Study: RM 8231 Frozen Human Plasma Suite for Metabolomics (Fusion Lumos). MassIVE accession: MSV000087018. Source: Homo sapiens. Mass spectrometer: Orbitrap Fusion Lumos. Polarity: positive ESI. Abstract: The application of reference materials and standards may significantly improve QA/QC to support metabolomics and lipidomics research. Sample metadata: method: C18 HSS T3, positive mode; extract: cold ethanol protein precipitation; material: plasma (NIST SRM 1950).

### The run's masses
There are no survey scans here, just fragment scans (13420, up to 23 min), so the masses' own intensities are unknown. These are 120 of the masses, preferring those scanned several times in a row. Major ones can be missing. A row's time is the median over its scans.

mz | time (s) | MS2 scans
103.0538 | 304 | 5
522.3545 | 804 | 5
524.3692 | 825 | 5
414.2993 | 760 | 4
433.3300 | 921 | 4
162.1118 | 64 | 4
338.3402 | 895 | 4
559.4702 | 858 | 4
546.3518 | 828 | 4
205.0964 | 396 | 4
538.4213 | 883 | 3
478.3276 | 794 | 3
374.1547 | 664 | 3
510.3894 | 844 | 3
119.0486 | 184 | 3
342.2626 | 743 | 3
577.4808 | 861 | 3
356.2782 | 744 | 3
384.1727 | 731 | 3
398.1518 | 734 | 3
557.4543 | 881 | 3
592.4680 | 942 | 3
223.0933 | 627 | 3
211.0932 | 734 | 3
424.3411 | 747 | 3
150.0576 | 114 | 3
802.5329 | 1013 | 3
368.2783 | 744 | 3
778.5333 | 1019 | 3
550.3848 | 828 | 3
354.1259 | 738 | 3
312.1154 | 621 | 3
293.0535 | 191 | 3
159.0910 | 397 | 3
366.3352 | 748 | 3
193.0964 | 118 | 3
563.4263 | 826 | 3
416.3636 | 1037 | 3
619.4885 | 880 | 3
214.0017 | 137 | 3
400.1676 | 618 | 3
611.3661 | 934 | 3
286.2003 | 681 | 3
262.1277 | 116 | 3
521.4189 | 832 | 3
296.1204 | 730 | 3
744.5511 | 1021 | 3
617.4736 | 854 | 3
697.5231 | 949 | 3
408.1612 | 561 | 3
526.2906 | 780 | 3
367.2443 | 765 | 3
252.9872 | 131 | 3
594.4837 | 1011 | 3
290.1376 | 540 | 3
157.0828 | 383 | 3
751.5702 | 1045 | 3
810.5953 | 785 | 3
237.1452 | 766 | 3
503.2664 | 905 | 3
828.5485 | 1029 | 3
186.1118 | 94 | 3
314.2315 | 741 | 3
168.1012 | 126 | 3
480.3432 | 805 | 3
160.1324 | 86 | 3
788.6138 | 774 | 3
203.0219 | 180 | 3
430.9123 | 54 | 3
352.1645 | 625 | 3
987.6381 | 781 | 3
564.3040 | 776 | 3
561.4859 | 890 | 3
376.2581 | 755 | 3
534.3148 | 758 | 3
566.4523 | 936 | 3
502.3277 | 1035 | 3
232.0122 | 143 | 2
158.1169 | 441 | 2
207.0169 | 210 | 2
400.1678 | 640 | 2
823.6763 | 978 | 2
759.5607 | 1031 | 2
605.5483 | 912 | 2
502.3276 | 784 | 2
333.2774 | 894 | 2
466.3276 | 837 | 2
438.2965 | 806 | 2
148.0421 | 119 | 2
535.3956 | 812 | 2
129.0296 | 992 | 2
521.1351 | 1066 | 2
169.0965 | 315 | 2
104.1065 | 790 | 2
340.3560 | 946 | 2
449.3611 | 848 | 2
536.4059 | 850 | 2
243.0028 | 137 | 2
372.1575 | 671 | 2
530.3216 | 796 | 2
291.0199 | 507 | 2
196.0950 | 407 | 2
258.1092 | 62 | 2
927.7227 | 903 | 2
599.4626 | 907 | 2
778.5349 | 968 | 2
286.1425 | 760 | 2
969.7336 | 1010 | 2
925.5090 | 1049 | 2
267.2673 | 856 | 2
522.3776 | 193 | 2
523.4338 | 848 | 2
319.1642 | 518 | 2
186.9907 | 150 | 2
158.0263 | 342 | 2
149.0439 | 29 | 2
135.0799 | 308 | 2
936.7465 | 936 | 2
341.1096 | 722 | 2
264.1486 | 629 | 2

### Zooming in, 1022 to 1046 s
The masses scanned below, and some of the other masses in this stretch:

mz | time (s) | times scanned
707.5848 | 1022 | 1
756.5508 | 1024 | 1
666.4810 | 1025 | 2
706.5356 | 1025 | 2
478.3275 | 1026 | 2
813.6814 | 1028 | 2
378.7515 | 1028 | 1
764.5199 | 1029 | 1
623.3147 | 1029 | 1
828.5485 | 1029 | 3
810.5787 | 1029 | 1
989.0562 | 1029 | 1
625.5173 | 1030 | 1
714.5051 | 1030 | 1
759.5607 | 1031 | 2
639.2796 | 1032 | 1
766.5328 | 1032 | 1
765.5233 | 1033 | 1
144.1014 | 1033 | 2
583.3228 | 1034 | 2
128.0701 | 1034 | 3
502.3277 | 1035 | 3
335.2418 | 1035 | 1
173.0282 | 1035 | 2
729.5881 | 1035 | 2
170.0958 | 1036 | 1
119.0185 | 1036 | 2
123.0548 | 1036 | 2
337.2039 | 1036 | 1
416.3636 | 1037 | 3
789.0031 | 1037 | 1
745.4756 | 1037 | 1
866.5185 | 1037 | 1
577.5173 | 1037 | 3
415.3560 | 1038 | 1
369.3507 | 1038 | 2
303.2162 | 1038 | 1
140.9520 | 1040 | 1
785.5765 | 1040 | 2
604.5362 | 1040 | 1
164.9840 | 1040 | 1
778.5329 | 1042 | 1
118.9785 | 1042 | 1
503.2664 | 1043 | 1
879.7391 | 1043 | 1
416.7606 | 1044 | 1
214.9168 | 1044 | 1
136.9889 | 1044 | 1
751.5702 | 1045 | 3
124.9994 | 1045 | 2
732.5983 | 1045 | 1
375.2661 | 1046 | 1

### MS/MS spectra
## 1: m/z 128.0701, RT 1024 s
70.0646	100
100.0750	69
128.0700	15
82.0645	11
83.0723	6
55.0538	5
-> The ion is C6H10NO2+.
Chance of each structure for C6H9NO2 [M+H]+:
  0.21 5,6,7,7a-tetrahydro-3H-pyrrolo[1,2-c][1,3]oxazol-1-one, O=C1OCN2CCCC12
  0.79 other
Assigned peaks:
  55.0538 = C4H7+ loss of C2H3NO2
  70.0646 = C4H8N+ loss of C2H2O2
  82.0645 = C5H8N+ loss of CH2O2
  100.0750 = C5H10NO+ loss of CO
  128.0700 = precursor

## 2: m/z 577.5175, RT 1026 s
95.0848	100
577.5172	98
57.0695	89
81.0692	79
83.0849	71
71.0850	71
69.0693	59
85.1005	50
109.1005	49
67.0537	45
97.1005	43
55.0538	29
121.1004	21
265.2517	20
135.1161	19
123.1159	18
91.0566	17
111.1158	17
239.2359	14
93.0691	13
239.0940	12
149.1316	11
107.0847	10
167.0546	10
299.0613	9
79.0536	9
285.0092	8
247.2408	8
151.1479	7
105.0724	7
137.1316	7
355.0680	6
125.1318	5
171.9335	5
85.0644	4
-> The ion is C37H69O4+. Class: Glycerolipids.
Assigned peaks:
  55.0538 = C4H7+
  57.0695 = C4H9+
  67.0537 = C5H7+
  69.0693 = C5H9+
  71.0850 = C5H11+
  79.0536 = C6H7+
  81.0692 = C6H9+
  83.0849 = C6H11+
  85.0644 = C5H9O+
  85.1005 = C6H13+
  93.0691 = C7H9+
  95.0848 = C7H11+
  97.1005 = C7H13+
  107.0847 = C8H11+
  109.1005 = C8H13+
  111.1158 = C8H15+
  121.1004 = C9H13+
  123.1159 = C9H15+
  125.1318 = C9H17+
  135.1161 = C10H15+
  137.1316 = C10H17+
  149.1316 = C11H17+
  151.1479 = C11H19+
  239.2359 = C16H31O+
  247.2408 = C18H31+
  265.2517 = C18H33O+
  577.5172 = precursor

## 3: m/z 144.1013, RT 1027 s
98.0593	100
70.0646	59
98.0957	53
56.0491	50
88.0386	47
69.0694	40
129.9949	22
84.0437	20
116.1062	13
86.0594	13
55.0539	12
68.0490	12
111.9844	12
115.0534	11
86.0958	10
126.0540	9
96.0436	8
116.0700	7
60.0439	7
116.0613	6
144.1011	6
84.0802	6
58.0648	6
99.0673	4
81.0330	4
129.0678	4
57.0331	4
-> The ion is C7H14NO2+. Possibly formed in the source.
Assigned peaks:
  55.0539 = C4H7+ loss of C3H7NO2
  56.0491 = C3H6N+ loss of C4H8O2
  57.0331 = C3H5O+ loss of C4H9NO
  58.0648 = C3H8N+ loss of C4H6O2
  60.0439 = C2H6NO+ loss of C5H8O
  68.0490 = C4H6N+ loss of C3H8O2
  69.0694 = C5H9+ loss of C2H5NO2
  70.0646 = C4H8N+ loss of C3H6O2
  81.0330 = C5H5O+
  84.0437 = C4H6NO+ loss of C3H8O
  84.0802 = C5H10N+ loss of C2H4O2
  86.0594 = C4H8NO+ loss of C3H6O
  86.0958 = C5H12N+ loss of C2H2O2
  88.0386 = C3H6NO2+ loss of C4H8
  96.0436 = C5H6NO+
  98.0593 = C5H8NO+ loss of C2H6O
  98.0957 = C6H12N+ loss of CH2O2
  116.0700 = C5H10NO2+ loss of C2H4
  116.1062 = C6H14NO+ loss of CO
  144.1011 = precursor

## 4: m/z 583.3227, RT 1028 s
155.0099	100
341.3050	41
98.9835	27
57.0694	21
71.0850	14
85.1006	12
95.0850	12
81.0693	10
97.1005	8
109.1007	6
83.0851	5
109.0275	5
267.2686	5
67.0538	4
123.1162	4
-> Likely the lipid LPI 18:0 (C27H53O12P, [M+H-H2O]+).
Assigned peaks:
  57.0694 = C4H9+
  67.0538 = C5H7+
  71.0850 = C5H11+
  81.0693 = C6H9+
  83.0851 = C6H11+
  85.1006 = C6H13+
  95.0850 = C7H11+
  97.1005 = C7H13+
  98.9835 = H4O4P+
  109.0275 = C6H5O2+
  109.1007 = C8H13+
  123.1162 = C9H15+
  155.0099 = C3H8O5P+

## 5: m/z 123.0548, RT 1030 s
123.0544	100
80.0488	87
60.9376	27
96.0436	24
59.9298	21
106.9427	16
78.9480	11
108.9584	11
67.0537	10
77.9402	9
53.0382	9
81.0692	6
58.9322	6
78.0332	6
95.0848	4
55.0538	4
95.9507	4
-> C6H6N2O, seen as [M+H]+; assigned to Nicotinamide, NC(=O)c1cccnc1. Class: Pyridines and derivatives.
Chance of each structure for C6H6N2O [M+H]+:
  0.96 Nicotinamide, NC(=O)c1cccnc1
  0.04 other
Assigned peaks:
  53.0382 = C4H5+ loss of C2H2N2O
  55.0538 = C4H7+ loss of C2N2O
  67.0537 = C5H7+ loss of CN2O
  78.0332 = C5H4N+ loss of CH3NO
  80.0488 = C5H6N+ loss of HNCO
  96.0436 = C5H6NO+ loss of HCN
  123.0544 = precursor

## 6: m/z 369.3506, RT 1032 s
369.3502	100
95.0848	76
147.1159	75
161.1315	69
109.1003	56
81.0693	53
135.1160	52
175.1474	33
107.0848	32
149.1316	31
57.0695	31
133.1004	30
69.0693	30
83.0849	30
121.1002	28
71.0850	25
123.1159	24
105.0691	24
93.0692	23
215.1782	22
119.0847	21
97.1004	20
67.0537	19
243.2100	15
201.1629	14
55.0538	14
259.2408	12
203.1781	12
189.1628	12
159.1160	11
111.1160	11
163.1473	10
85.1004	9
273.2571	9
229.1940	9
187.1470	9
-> The ion is C27H45+. Class: Steroids and steroid derivatives.
Assigned peaks:
  55.0538 = C4H7+
  57.0695 = C4H9+
  67.0537 = C5H7+
  69.0693 = C5H9+
  71.0850 = C5H11+
  81.0693 = C6H9+
  83.0849 = C6H11+
  85.1004 = C6H13+
  93.0692 = C7H9+
  95.0848 = C7H11+
  97.1004 = C7H13+
  105.0691 = C8H9+
  107.0848 = C8H11+
  109.1003 = C8H13+
  111.1160 = C8H15+
  119.0847 = C9H11+
  121.1002 = C9H13+
  123.1159 = C9H15+
  133.1004 = C10H13+
  135.1160 = C10H15+
  147.1159 = C11H15+
  149.1316 = C11H17+
  159.1160 = C12H15+
  161.1315 = C12H17+
  163.1473 = C12H19+
  175.1474 = C13H19+
  187.1470 = C14H19+
  189.1628 = C14H21+
  201.1629 = C15H21+
  203.1781 = C15H23+
  215.1782 = C16H23+
  229.1940 = C17H25+
  243.2100 = C18H27+
  259.2408 = C19H31+
  369.3502 = precursor

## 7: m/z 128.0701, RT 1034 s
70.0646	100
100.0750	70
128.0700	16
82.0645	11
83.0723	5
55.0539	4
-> The ion is C6H10NO2+.
Chance of each structure for C6H9NO2 [M+H]+:
  0.21 5,6,7,7a-tetrahydro-3H-pyrrolo[1,2-c][1,3]oxazol-1-one, O=C1OCN2CCCC12
  0.79 other
Assigned peaks:
  55.0539 = C4H7+ loss of C2H3NO2
  70.0646 = C4H8N+ loss of C2H2O2
  82.0645 = C5H8N+ loss of CH2O2
  100.0750 = C5H10NO+ loss of CO
  128.0700 = precursor

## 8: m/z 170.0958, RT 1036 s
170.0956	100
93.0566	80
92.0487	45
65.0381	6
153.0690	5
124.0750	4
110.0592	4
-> The ion is C12H12N+. Class: Benzene and substituted derivatives.
Assigned peaks:
  65.0381 = C5H5+
  92.0487 = C6H6N+ loss of C6H6
  93.0566 = C6H7N+•
  153.0690 = C12H9+ loss of NH3
  170.0956 = precursor

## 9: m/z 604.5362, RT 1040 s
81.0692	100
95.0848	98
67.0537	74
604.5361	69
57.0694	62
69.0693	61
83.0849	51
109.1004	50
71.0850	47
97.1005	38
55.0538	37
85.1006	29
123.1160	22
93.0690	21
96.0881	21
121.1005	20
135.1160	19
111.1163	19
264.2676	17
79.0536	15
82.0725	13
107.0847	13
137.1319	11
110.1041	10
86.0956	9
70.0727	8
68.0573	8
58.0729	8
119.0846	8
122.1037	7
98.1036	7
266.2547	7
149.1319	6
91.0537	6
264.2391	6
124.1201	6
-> Fragments with one fitting formula: 149.1319 C11H17+, 137.1319 C10H17+, 135.1160 C10H15+, 123.1160 C9H15+, 121.1005 C9H13+, 119.0846 C9H11+, 111.1163 C8H15+, 109.1004 C8H13+, 107.0847 C8H11+, 97.1005 C7H13+, 95.0848 C7H11+, 93.0690 C7H9+, 91.0537 C7H7+, 86.0956 C5H12N+, 85.1006 C6H13+, 83.0849 C6H11+, 81.0692 C6H9+, 79.0536 C6H7+, 71.0850 C5H11+, 69.0693 C5H9+, 67.0537 C5H7+, 57.0694 C4H9+, 55.0538 C4H7+.

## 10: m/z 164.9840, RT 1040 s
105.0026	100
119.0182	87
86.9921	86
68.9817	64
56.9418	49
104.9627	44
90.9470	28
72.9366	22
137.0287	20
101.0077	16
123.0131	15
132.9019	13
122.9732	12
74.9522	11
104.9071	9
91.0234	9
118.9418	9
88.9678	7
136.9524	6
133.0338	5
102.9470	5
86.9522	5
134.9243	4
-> Likely inorganic or metal-containing ion.

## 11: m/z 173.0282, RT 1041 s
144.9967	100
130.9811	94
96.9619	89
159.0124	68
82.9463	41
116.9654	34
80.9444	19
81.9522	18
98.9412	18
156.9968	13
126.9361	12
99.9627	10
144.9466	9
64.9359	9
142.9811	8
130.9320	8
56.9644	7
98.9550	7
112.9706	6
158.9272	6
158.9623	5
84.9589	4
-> Likely inorganic or metal-containing ion. This scan alone may not settle the call.

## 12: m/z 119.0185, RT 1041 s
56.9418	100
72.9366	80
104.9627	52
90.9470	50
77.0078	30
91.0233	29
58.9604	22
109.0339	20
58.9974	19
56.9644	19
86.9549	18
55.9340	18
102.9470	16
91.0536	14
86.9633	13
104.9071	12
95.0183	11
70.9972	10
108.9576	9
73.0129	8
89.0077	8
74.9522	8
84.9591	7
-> Likely inorganic or metal-containing ion.

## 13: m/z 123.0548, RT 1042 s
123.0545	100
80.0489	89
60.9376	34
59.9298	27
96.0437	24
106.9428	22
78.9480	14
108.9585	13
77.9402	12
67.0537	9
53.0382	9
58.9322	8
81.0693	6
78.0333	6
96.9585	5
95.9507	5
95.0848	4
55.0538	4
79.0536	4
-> C6H6N2O, seen as [M+H]+; assigned to Nicotinamide, NC(=O)c1cccnc1.

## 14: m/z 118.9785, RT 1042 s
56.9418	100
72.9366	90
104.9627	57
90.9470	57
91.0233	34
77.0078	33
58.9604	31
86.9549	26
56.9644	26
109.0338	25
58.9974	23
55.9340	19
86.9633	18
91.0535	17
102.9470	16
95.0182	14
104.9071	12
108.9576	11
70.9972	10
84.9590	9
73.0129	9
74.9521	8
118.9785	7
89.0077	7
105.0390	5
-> Likely inorganic or metal-containing ion.

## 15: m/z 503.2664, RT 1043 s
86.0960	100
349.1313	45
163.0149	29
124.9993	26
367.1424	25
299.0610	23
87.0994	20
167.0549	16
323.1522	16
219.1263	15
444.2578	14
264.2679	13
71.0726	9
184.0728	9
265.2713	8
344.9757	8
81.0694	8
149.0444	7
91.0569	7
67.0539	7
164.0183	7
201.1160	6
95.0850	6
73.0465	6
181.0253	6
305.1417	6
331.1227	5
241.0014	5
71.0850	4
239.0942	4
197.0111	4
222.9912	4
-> Likely siloxane background ion. This scan alone may not settle the call.

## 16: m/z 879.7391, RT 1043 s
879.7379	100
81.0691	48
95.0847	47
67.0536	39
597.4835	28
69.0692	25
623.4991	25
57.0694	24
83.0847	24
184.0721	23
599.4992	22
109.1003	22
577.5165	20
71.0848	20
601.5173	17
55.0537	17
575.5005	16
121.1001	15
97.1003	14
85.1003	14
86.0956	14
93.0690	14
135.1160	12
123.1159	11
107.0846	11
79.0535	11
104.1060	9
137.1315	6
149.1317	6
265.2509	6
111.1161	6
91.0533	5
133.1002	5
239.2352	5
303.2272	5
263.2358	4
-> Fragments with one fitting formula: 149.1317 C11H17+, 137.1315 C10H17+, 135.1160 C10H15+, 133.1002 C10H13+, 123.1159 C9H15+, 121.1001 C9H13+, 111.1161 C8H15+, 109.1003 C8H13+, 107.0846 C8H11+, 104.1060 C5H14NO+, 97.1003 C7H13+, 95.0847 C7H11+, 93.0690 C7H9+, 91.0533 C7H7+, 86.0956 C5H12N+, 85.1003 C6H13+, 83.0847 C6H11+, 81.0691 C6H9+, 79.0535 C6H7+, 71.0848 C5H11+, 69.0692 C5H9+, 67.0536 C5H7+, 57.0694 C4H9+, 55.0537 C4H7+.

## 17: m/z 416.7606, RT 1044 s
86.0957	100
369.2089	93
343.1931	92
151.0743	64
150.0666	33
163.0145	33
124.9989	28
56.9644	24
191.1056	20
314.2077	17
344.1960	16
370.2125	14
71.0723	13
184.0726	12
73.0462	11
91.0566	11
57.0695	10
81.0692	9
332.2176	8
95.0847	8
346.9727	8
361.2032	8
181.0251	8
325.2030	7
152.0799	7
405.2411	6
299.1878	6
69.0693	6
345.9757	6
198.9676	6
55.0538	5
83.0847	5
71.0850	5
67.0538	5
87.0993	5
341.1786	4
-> Fragments with one fitting formula: 95.0847 C7H11+, 86.0957 C5H12N+, 83.0847 C6H11+, 81.0692 C6H9+, 69.0693 C5H9+, 57.0695 C4H9+, 55.0538 C4H7+.

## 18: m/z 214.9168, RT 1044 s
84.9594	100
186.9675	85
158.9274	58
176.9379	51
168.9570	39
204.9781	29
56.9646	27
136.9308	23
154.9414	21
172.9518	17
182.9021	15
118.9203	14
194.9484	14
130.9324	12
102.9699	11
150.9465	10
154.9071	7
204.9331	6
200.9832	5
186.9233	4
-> Likely inorganic or metal-containing ion.

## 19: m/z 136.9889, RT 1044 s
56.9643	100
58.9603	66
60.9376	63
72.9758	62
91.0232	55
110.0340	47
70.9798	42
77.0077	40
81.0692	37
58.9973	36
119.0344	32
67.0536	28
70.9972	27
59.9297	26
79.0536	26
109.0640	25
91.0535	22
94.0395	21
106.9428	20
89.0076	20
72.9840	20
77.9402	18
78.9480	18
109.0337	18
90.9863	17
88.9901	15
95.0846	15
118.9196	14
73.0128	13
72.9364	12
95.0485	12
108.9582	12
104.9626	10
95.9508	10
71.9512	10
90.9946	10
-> Mass differences fit C2H4 to 108.9582, CH4O to 104.9626.

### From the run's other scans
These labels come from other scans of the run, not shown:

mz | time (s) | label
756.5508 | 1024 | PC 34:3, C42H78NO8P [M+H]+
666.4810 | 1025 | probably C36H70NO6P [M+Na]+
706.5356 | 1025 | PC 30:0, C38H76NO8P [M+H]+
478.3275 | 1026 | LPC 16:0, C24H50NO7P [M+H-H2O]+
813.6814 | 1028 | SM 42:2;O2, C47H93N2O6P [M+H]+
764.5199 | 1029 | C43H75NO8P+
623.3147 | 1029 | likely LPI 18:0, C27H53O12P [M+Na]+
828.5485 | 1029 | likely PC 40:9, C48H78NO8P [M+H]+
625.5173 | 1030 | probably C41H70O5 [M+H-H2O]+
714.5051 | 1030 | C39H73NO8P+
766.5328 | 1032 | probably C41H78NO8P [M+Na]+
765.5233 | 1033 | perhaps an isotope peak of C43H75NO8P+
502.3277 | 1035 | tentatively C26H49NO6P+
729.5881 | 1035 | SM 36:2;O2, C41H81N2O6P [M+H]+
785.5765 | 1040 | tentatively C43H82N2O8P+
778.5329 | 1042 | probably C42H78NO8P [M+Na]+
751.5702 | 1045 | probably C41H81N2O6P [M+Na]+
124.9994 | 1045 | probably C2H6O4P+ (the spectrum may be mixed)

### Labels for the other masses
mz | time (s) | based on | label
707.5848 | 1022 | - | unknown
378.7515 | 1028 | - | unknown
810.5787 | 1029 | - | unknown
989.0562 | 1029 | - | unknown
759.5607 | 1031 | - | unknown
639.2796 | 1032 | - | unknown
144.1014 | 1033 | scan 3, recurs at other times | C7H14NO2+ (perhaps background, or a peak's tail)
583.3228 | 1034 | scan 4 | likely LPI 18:0, C27H53O12P [M+H-H2O]+
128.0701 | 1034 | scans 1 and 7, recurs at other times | C6H10NO2+ (perhaps background, or a peak's tail)
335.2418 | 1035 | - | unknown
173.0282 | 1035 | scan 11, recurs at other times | probably an inorganic or metal-containing ion (perhaps background, or a peak's tail)
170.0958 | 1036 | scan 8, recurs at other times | C12H12N+ (perhaps background, or a peak's tail)
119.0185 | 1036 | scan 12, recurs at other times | probably an inorganic or metal-containing ion (perhaps background, or a peak's tail)
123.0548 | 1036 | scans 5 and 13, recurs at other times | Nicotinamide, C6H6N2O [M+H]+ (perhaps background, or a peak's tail)
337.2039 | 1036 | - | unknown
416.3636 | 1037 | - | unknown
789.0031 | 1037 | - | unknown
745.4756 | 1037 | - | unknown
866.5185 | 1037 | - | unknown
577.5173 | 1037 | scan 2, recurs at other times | C37H69O4+ (perhaps background, or a peak's tail)
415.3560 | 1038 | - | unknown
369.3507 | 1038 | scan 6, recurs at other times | C27H45+ (perhaps background, or a peak's tail)
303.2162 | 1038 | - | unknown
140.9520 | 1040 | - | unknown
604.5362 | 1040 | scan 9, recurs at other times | unknown (perhaps background, or a peak's tail)
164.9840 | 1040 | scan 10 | probably an inorganic or metal-containing ion
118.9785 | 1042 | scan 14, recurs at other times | probably an inorganic or metal-containing ion (perhaps background, or a peak's tail)
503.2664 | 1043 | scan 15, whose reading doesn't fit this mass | unknown
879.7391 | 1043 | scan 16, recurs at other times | unknown (perhaps background, or a peak's tail)
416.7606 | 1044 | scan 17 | unknown
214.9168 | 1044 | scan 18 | probably an inorganic or metal-containing ion
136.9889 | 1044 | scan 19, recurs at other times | unknown (perhaps background, or a peak's tail)
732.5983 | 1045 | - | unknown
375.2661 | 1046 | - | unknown